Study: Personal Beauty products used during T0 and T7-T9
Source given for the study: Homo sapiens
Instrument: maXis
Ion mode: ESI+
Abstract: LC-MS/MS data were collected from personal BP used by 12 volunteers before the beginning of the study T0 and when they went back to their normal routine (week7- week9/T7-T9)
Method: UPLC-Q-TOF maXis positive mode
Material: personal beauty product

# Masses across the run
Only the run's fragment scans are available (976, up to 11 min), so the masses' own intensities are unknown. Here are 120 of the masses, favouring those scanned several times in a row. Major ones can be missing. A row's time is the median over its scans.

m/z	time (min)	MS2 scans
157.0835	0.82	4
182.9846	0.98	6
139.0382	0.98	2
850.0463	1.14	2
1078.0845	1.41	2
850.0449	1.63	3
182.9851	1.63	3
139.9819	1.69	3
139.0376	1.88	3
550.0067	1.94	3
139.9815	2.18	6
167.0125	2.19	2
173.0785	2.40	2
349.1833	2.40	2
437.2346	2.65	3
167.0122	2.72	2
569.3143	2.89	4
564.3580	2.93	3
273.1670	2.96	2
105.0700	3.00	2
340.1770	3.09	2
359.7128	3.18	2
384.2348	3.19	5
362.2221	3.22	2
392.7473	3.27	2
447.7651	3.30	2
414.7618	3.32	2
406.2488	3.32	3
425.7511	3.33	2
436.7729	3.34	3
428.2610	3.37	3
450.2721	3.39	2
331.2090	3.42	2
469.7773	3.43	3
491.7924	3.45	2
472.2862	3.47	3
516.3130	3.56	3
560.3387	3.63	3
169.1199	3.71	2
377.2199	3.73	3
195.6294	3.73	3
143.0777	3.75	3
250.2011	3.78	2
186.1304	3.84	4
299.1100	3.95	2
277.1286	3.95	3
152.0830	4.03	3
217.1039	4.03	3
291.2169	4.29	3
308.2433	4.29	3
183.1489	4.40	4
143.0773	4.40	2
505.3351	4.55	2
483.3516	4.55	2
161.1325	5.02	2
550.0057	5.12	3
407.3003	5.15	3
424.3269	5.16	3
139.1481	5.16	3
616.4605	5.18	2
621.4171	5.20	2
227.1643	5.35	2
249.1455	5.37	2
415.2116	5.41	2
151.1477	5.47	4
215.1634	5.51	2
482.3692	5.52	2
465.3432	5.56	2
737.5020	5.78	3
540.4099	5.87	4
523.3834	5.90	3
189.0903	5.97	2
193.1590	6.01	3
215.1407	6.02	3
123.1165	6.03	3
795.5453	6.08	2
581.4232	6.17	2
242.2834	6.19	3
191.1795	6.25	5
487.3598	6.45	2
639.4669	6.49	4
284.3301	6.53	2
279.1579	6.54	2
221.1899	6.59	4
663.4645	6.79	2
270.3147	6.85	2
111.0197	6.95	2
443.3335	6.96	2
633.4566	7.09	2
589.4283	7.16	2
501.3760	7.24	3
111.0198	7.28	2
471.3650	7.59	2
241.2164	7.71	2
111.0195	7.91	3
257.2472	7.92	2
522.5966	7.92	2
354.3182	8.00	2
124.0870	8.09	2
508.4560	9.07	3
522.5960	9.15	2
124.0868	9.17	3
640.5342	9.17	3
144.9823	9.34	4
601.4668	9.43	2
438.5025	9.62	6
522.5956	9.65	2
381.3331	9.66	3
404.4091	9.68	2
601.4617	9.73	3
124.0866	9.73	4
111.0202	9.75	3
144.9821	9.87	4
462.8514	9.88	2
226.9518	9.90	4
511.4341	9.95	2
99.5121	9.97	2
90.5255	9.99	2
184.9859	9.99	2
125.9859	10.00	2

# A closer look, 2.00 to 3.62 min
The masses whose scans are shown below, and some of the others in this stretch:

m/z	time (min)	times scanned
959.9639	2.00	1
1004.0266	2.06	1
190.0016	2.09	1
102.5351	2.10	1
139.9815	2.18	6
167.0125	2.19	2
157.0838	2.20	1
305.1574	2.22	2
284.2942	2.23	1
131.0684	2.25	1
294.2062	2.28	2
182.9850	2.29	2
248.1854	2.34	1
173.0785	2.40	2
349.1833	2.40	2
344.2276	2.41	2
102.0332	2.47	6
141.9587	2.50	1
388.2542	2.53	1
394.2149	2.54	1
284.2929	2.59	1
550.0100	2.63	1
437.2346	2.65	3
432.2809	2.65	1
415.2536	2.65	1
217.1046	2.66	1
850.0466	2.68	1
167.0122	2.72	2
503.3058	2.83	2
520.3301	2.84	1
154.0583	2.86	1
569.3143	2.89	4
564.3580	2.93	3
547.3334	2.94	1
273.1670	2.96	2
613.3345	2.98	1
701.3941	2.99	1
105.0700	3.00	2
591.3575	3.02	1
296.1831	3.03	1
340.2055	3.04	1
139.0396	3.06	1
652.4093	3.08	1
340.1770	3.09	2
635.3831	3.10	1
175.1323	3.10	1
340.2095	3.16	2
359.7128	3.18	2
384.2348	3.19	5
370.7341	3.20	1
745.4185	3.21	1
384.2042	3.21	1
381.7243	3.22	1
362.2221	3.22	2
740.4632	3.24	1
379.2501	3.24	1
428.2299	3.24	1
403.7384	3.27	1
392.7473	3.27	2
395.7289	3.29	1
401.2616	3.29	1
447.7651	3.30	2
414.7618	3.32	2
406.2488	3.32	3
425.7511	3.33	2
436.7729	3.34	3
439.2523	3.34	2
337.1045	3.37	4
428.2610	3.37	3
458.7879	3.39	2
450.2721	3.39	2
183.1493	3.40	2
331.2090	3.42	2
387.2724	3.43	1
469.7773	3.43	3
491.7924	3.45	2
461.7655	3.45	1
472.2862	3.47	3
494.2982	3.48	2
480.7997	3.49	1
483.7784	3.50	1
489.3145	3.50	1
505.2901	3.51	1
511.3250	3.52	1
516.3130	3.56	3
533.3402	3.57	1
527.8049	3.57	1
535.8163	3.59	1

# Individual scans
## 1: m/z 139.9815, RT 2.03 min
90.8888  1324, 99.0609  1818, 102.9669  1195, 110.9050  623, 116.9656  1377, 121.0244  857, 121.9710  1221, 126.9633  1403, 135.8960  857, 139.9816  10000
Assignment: Reads as inorganic or metal-containing ion. This scan alone may not settle the call.

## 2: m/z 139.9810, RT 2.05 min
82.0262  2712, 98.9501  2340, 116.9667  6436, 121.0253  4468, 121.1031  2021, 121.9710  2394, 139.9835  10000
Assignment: Reads as inorganic or metal-containing ion.

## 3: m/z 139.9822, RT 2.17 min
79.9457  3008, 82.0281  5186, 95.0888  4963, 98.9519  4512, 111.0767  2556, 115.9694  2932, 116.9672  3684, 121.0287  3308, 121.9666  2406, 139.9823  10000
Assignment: Reads as inorganic or metal-containing ion. This scan alone may not settle the call.

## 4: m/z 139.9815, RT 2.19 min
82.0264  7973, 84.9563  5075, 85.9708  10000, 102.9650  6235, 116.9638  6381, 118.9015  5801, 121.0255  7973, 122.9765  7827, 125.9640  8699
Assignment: Reads as inorganic or metal-containing ion. This scan alone may not settle the call.

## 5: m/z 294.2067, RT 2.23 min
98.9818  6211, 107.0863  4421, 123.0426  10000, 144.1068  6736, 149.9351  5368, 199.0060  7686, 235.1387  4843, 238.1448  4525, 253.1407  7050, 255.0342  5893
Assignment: Tentative composition C17H28NO3+. Some main peaks are unassigned, so the spectrum may be mixed.

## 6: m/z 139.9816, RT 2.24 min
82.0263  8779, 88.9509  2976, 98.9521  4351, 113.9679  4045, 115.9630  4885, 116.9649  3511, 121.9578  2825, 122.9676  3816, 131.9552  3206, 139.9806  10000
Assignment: Reads as inorganic or metal-containing ion. This scan alone may not settle the call.

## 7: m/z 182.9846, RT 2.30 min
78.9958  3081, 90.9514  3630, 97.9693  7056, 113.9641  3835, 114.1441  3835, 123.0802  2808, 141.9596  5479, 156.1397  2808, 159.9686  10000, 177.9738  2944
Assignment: Reads as inorganic or metal-containing ion. This scan alone may not settle the call.

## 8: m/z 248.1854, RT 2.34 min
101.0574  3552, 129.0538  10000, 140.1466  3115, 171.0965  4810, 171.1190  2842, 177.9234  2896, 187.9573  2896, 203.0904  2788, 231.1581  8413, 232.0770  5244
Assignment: Composition C12H26NO4+; not identified further. Some main peaks are unassigned, so the spectrum may be mixed.

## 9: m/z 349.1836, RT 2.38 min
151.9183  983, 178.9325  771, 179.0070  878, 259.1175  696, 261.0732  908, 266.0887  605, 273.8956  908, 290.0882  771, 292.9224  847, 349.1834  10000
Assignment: Composition C14H30NaO8+; not identified further. Another ion of the same compound would help confirm this.

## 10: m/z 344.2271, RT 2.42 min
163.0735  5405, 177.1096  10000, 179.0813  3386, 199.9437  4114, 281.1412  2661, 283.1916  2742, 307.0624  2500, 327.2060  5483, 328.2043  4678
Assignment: Composition C14H34NO8+; not identified further. This scan alone may not settle the call. Some main peaks are unassigned, so the spectrum may be mixed.

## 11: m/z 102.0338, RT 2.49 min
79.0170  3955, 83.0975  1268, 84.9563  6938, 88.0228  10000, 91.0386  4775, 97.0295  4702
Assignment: Not annotated.

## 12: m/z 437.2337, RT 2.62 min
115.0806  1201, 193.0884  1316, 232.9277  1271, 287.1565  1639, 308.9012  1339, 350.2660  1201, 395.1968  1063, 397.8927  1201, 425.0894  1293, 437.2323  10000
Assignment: Tentative composition C18H38NaO10+. Another ion of the same compound would help confirm this.

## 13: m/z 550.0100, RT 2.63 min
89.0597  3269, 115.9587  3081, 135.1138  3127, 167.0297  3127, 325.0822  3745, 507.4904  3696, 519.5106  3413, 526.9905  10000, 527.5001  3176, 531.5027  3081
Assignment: By mass alone: 89.0597 C4H9O2+. Often a marker: 89.0597 (polyethylene glycol unit); isomers are possible.

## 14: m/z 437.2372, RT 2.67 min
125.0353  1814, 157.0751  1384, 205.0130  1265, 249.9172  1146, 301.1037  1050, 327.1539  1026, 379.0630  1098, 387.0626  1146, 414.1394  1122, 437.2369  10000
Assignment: Tentative composition C18H38NaO10+. Another ion of the same compound would help confirm this.

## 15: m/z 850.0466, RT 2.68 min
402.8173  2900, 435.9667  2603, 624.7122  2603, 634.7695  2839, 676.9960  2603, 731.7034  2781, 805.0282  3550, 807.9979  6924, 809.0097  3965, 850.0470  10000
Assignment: Mass differences fit C3H6 to 807.9979, CH3NO to 805.0282.

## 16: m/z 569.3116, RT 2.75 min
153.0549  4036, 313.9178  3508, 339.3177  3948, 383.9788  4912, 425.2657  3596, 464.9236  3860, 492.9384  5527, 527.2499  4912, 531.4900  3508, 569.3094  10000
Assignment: Tentative composition C24H50NaO13+. Another ion of the same compound would help confirm this. Some main peaks are unassigned, so the spectrum may be mixed.

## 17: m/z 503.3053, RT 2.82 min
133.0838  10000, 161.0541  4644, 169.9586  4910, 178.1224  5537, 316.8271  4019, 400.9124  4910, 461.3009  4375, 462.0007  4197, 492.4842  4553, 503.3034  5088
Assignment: Composition C22H47O12+; not identified further. This scan alone may not settle the call. Some main peaks are unassigned, so the spectrum may be mixed.

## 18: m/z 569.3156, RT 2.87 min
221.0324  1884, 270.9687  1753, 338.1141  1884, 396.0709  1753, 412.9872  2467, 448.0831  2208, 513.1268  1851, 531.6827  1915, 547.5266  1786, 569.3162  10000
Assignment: Tentative composition C24H50NaO13+. Another ion of the same compound would help confirm this. Some main peaks are unassigned, so the spectrum may be mixed.

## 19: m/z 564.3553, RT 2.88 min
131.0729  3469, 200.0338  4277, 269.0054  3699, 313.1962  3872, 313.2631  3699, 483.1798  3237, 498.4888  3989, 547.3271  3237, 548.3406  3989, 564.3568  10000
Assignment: Tentative composition C24H54NO13+. This scan alone may not settle the call. Some main peaks are unassigned, so the spectrum may be mixed.

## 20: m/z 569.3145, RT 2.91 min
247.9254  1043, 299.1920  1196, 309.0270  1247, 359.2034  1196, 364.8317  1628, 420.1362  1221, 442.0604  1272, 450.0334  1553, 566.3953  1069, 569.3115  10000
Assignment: Tentative composition C24H50NaO13+. Another ion of the same compound would help confirm this.

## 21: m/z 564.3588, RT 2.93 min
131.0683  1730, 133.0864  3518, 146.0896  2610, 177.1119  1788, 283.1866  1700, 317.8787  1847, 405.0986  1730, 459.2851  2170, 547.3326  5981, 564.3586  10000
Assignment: Tentative composition C24H54NO13+.

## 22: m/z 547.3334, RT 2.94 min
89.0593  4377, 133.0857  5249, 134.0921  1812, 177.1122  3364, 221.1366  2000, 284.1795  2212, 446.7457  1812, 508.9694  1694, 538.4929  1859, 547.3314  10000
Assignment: [M+H]+ of C24H50O13, probably dodecaethylene glycol, OCCOCCOCCOCCOCCOCCOCCOCCOCCOCCOCCOCCO.

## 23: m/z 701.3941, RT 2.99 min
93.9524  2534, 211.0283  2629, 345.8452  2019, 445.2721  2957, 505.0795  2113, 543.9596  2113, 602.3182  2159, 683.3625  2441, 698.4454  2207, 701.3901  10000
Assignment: Tentative composition C30H62NaO16+. Another ion of the same compound would help confirm this. Some main peaks are unassigned, so the spectrum may be mixed.

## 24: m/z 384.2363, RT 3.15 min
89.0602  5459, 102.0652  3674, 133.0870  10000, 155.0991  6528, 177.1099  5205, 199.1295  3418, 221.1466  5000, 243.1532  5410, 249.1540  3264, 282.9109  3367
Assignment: By mass alone: 102.0652 C3H8N3O+, 89.0602 C4H9O2+. Often a marker: 89.0602 (polyethylene glycol unit); isomers are possible.

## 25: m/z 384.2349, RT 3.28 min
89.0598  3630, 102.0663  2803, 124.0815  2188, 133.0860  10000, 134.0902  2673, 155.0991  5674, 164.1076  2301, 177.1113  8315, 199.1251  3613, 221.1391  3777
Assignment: By mass alone: 89.0598 C4H9O2+. Often a marker: 89.0598 (polyethylene glycol unit); isomers are possible.

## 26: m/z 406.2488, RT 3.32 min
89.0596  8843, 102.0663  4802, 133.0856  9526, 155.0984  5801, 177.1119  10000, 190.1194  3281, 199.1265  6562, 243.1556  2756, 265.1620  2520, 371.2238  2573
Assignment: By mass alone: 89.0596 C4H9O2+. Often a marker: 89.0596 (polyethylene glycol unit); isomers are possible.

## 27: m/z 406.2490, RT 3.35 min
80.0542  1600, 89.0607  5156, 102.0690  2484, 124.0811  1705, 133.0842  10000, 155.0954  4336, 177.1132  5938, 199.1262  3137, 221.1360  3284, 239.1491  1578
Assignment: By mass alone: 89.0607 C4H9O2+. Often a marker: 89.0607 (polyethylene glycol unit); isomers are possible.

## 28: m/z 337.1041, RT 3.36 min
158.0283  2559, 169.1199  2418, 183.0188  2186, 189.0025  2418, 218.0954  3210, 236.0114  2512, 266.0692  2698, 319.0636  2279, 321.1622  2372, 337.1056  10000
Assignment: Formula candidates: C15H17N2O7+, score 0.16.

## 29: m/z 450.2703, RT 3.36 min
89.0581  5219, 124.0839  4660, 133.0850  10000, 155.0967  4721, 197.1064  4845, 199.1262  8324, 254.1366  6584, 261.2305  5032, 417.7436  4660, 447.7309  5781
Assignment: No annotation.

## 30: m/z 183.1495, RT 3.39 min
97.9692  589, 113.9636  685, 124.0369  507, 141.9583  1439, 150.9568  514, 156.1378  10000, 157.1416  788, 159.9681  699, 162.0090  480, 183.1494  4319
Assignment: Likely formula C10H18N2O ([M+H]+, ion C10H19N2O+). This scan alone may not settle the call.
Peak formulas, by exact mass: 156.1378 = C9H18NO+; 183.1494 = C10H19N2O+ (precursor)

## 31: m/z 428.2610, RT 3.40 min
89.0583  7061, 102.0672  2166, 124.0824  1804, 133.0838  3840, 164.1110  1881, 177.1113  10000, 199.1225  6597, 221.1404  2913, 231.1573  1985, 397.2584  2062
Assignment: By mass alone: 89.0583 C4H9O2+. Often a marker: 89.0583 (polyethylene glycol unit); isomers are possible.

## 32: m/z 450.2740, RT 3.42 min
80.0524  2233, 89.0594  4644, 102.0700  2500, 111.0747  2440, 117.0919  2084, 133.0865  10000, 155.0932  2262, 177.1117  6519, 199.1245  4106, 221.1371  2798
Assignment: By mass alone: 117.0919 C6H13O2+, 89.0594 C4H9O2+. Often a marker: 89.0594 (polyethylene glycol unit); isomers are possible.

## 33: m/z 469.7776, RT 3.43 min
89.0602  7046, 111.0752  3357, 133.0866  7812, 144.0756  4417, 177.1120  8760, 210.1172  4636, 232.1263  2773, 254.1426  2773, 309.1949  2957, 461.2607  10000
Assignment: By mass alone: 144.0756 C5H10N3O2+, 89.0602 C4H9O2+. Often a marker: 89.0602 (polyethylene glycol unit); isomers are possible.

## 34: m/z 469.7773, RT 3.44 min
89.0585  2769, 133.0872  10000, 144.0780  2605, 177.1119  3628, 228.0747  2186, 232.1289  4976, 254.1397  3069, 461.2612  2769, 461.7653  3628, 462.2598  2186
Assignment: By mass alone: 89.0585 C4H9O2+. Often a marker: 89.0585 (polyethylene glycol unit); isomers are possible.

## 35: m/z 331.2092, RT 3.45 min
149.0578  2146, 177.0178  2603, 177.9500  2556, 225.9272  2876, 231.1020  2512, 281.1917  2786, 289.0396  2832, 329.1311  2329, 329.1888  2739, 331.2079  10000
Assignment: Composition C15H32NaO6+; not identified further. Another ion of the same compound would help confirm this. Some main peaks are unassigned, so the spectrum may be mixed.

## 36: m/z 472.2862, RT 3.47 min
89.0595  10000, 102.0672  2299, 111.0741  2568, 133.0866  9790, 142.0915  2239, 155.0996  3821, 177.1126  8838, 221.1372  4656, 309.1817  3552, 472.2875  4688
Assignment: By mass alone: 89.0595 C4H9O2+. Often a marker: 89.0595 (polyethylene glycol unit); isomers are possible.

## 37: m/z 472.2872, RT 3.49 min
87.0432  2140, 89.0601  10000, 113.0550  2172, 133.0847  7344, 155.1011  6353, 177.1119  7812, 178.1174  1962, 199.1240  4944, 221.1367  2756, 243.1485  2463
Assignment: By mass alone: 89.0601 C4H9O2+, 87.0432 C4H7O2+. Often a marker: 89.0601 (polyethylene glycol unit); isomers are possible.

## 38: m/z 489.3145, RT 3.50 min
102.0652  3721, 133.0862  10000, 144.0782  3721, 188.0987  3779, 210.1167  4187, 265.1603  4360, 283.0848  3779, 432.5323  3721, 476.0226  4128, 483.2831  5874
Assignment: By mass alone: 102.0652 C3H8N3O+.

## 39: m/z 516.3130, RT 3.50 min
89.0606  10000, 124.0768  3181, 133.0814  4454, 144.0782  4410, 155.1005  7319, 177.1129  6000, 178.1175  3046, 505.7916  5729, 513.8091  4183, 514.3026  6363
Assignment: By mass alone: 124.0768 C7H10NO+, 89.0606 C4H9O2+. Often a marker: 89.0606 (polyethylene glycol unit); isomers are possible.

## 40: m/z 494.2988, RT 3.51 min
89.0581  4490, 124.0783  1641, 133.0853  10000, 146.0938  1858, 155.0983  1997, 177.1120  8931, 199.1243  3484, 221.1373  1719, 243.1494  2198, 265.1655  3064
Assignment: No confident match or formula.

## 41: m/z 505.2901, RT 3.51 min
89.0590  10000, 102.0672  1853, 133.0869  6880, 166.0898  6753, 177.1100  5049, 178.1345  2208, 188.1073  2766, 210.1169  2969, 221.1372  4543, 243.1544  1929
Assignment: By mass alone: 89.0590 C4H9O2+. Often a marker: 89.0590 (polyethylene glycol unit); isomers are possible.

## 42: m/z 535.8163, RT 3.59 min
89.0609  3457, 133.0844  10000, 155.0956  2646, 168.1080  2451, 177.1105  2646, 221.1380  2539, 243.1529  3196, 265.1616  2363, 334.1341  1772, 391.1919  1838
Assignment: By mass alone: 89.0609 C4H9O2+. Often a marker: 89.0609 (polyethylene glycol unit); isomers are possible.

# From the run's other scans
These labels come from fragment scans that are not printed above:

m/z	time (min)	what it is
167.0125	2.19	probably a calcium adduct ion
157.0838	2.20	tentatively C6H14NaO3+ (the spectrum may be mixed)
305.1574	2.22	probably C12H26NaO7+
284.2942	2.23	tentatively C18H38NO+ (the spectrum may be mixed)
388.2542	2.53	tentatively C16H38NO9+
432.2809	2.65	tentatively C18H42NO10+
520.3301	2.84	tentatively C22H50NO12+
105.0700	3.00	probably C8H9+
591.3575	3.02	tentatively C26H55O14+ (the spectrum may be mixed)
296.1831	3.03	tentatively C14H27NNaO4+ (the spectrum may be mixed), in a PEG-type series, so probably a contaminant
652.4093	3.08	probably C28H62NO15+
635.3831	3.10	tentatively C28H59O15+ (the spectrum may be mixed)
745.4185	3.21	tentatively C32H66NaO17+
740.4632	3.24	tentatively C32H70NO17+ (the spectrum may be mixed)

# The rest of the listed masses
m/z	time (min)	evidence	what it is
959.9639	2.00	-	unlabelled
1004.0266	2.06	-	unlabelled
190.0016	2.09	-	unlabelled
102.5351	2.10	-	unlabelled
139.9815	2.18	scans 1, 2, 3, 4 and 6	probably an inorganic or metal-containing ion
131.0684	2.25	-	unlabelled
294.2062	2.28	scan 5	tentatively C17H28NO3+ (the spectrum may be mixed)
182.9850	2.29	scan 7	probably an inorganic or metal-containing ion
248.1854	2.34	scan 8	probably C12H26NO4+ (the spectrum may be mixed)
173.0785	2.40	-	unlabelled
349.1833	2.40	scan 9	probably C14H30NaO8+
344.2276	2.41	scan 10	probably C14H34NO8+ (the spectrum may be mixed)
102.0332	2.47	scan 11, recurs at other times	unlabelled (perhaps background, or a peak's tail)
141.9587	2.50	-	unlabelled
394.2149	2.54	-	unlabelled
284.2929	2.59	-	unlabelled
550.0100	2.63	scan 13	unlabelled
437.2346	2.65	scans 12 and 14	tentatively C18H38NaO10+
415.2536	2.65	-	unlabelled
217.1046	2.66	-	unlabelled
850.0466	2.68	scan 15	unlabelled
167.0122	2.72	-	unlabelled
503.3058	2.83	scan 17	probably C22H47O12+ (the spectrum may be mixed)
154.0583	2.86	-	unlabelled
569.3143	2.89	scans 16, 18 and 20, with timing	probably [M+Na]+ of the molecule that gives 547.3334 (likely dodecaethylene glycol), usually a lab contaminant
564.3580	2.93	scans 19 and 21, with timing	probably [M+NH4]+ of the molecule that gives 547.3334 (likely dodecaethylene glycol), usually a lab contaminant
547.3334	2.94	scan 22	likely dodecaethylene glycol, C24H50O13 [M+H]+, usually a lab contaminant
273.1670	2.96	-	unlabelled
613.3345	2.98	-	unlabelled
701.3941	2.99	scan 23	tentatively C30H62NaO16+ (the spectrum may be mixed)
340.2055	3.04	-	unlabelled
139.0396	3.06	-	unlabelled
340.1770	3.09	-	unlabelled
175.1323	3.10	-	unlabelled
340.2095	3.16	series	probably an ethoxylated polymer, one of a series 44.026 Da apart in neutral mass
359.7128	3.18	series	probably an ethoxylated polymer, one of a series 44.026 Da apart in neutral mass
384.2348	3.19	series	probably an ethoxylated polymer, one of a series 44.026 Da apart in neutral mass
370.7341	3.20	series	probably an ethoxylated polymer, one of a series 44.026 Da apart in neutral mass
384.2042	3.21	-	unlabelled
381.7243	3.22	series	probably an ethoxylated polymer, one of a series 44.026 Da apart in neutral mass
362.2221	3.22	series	probably an ethoxylated polymer, one of a series 44.026 Da apart in neutral mass
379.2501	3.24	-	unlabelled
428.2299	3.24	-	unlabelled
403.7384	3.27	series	probably an ethoxylated polymer, one of a series 44.026 Da apart in neutral mass
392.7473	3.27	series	probably an ethoxylated polymer, one of a series 44.026 Da apart in neutral mass
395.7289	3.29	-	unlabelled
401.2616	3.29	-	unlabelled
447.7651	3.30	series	probably an ethoxylated polymer, one of a series 44.026 Da apart in neutral mass
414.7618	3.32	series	probably an ethoxylated polymer, one of a series 44.026 Da apart in neutral mass
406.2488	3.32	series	probably an ethoxylated polymer, one of a series 44.026 Da apart in neutral mass
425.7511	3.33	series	probably an ethoxylated polymer, one of a series 44.026 Da apart in neutral mass
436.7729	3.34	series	probably an ethoxylated polymer, one of a series 44.026 Da apart in neutral mass
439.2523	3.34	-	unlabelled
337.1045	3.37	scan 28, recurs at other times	unlabelled (perhaps background, or a peak's tail)
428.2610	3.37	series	probably an ethoxylated polymer, one of a series 44.026 Da apart in neutral mass
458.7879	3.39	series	probably an ethoxylated polymer, one of a series 44.026 Da apart in neutral mass
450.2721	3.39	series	probably an ethoxylated polymer, one of a series 44.026 Da apart in neutral mass
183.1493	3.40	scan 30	probably C10H18N2O [M+H]+
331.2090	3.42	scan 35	probably C15H32NaO6+ (the spectrum may be mixed)
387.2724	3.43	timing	probably [2M+Na]+ of the molecule that gives 183.1493 (C10H18N2O)
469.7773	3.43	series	probably an ethoxylated polymer, one of a series 44.026 Da apart in neutral mass
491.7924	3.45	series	probably an ethoxylated polymer, one of a series 44.026 Da apart in neutral mass
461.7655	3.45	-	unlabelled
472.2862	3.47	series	probably an ethoxylated polymer, one of a series 44.026 Da apart in neutral mass
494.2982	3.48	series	probably an ethoxylated polymer, one of a series 44.026 Da apart in neutral mass
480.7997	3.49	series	probably an ethoxylated polymer, one of a series 44.026 Da apart in neutral mass
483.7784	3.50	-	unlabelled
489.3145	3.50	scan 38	unlabelled
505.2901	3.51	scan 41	unlabelled
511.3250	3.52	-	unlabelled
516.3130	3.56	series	probably an ethoxylated polymer, one of a series 44.026 Da apart in neutral mass
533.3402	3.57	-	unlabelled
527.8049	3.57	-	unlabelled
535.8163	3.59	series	probably an ethoxylated polymer, one of a series 44.026 Da apart in neutral mass

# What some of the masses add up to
- At 2.94 min, 3 masses probably come from one molecule, likely dodecaethylene glycol (C24H50O13), usually a lab contaminant: 547.3334 [M+H]+, 569.3143 [M+Na]+ and 564.3580 [M+NH4]+.
- At 3.40 min, 2 masses probably come from one molecule, C10H18N2O: 183.1493 [M+H]+ and 387.2724 [2M+Na]+.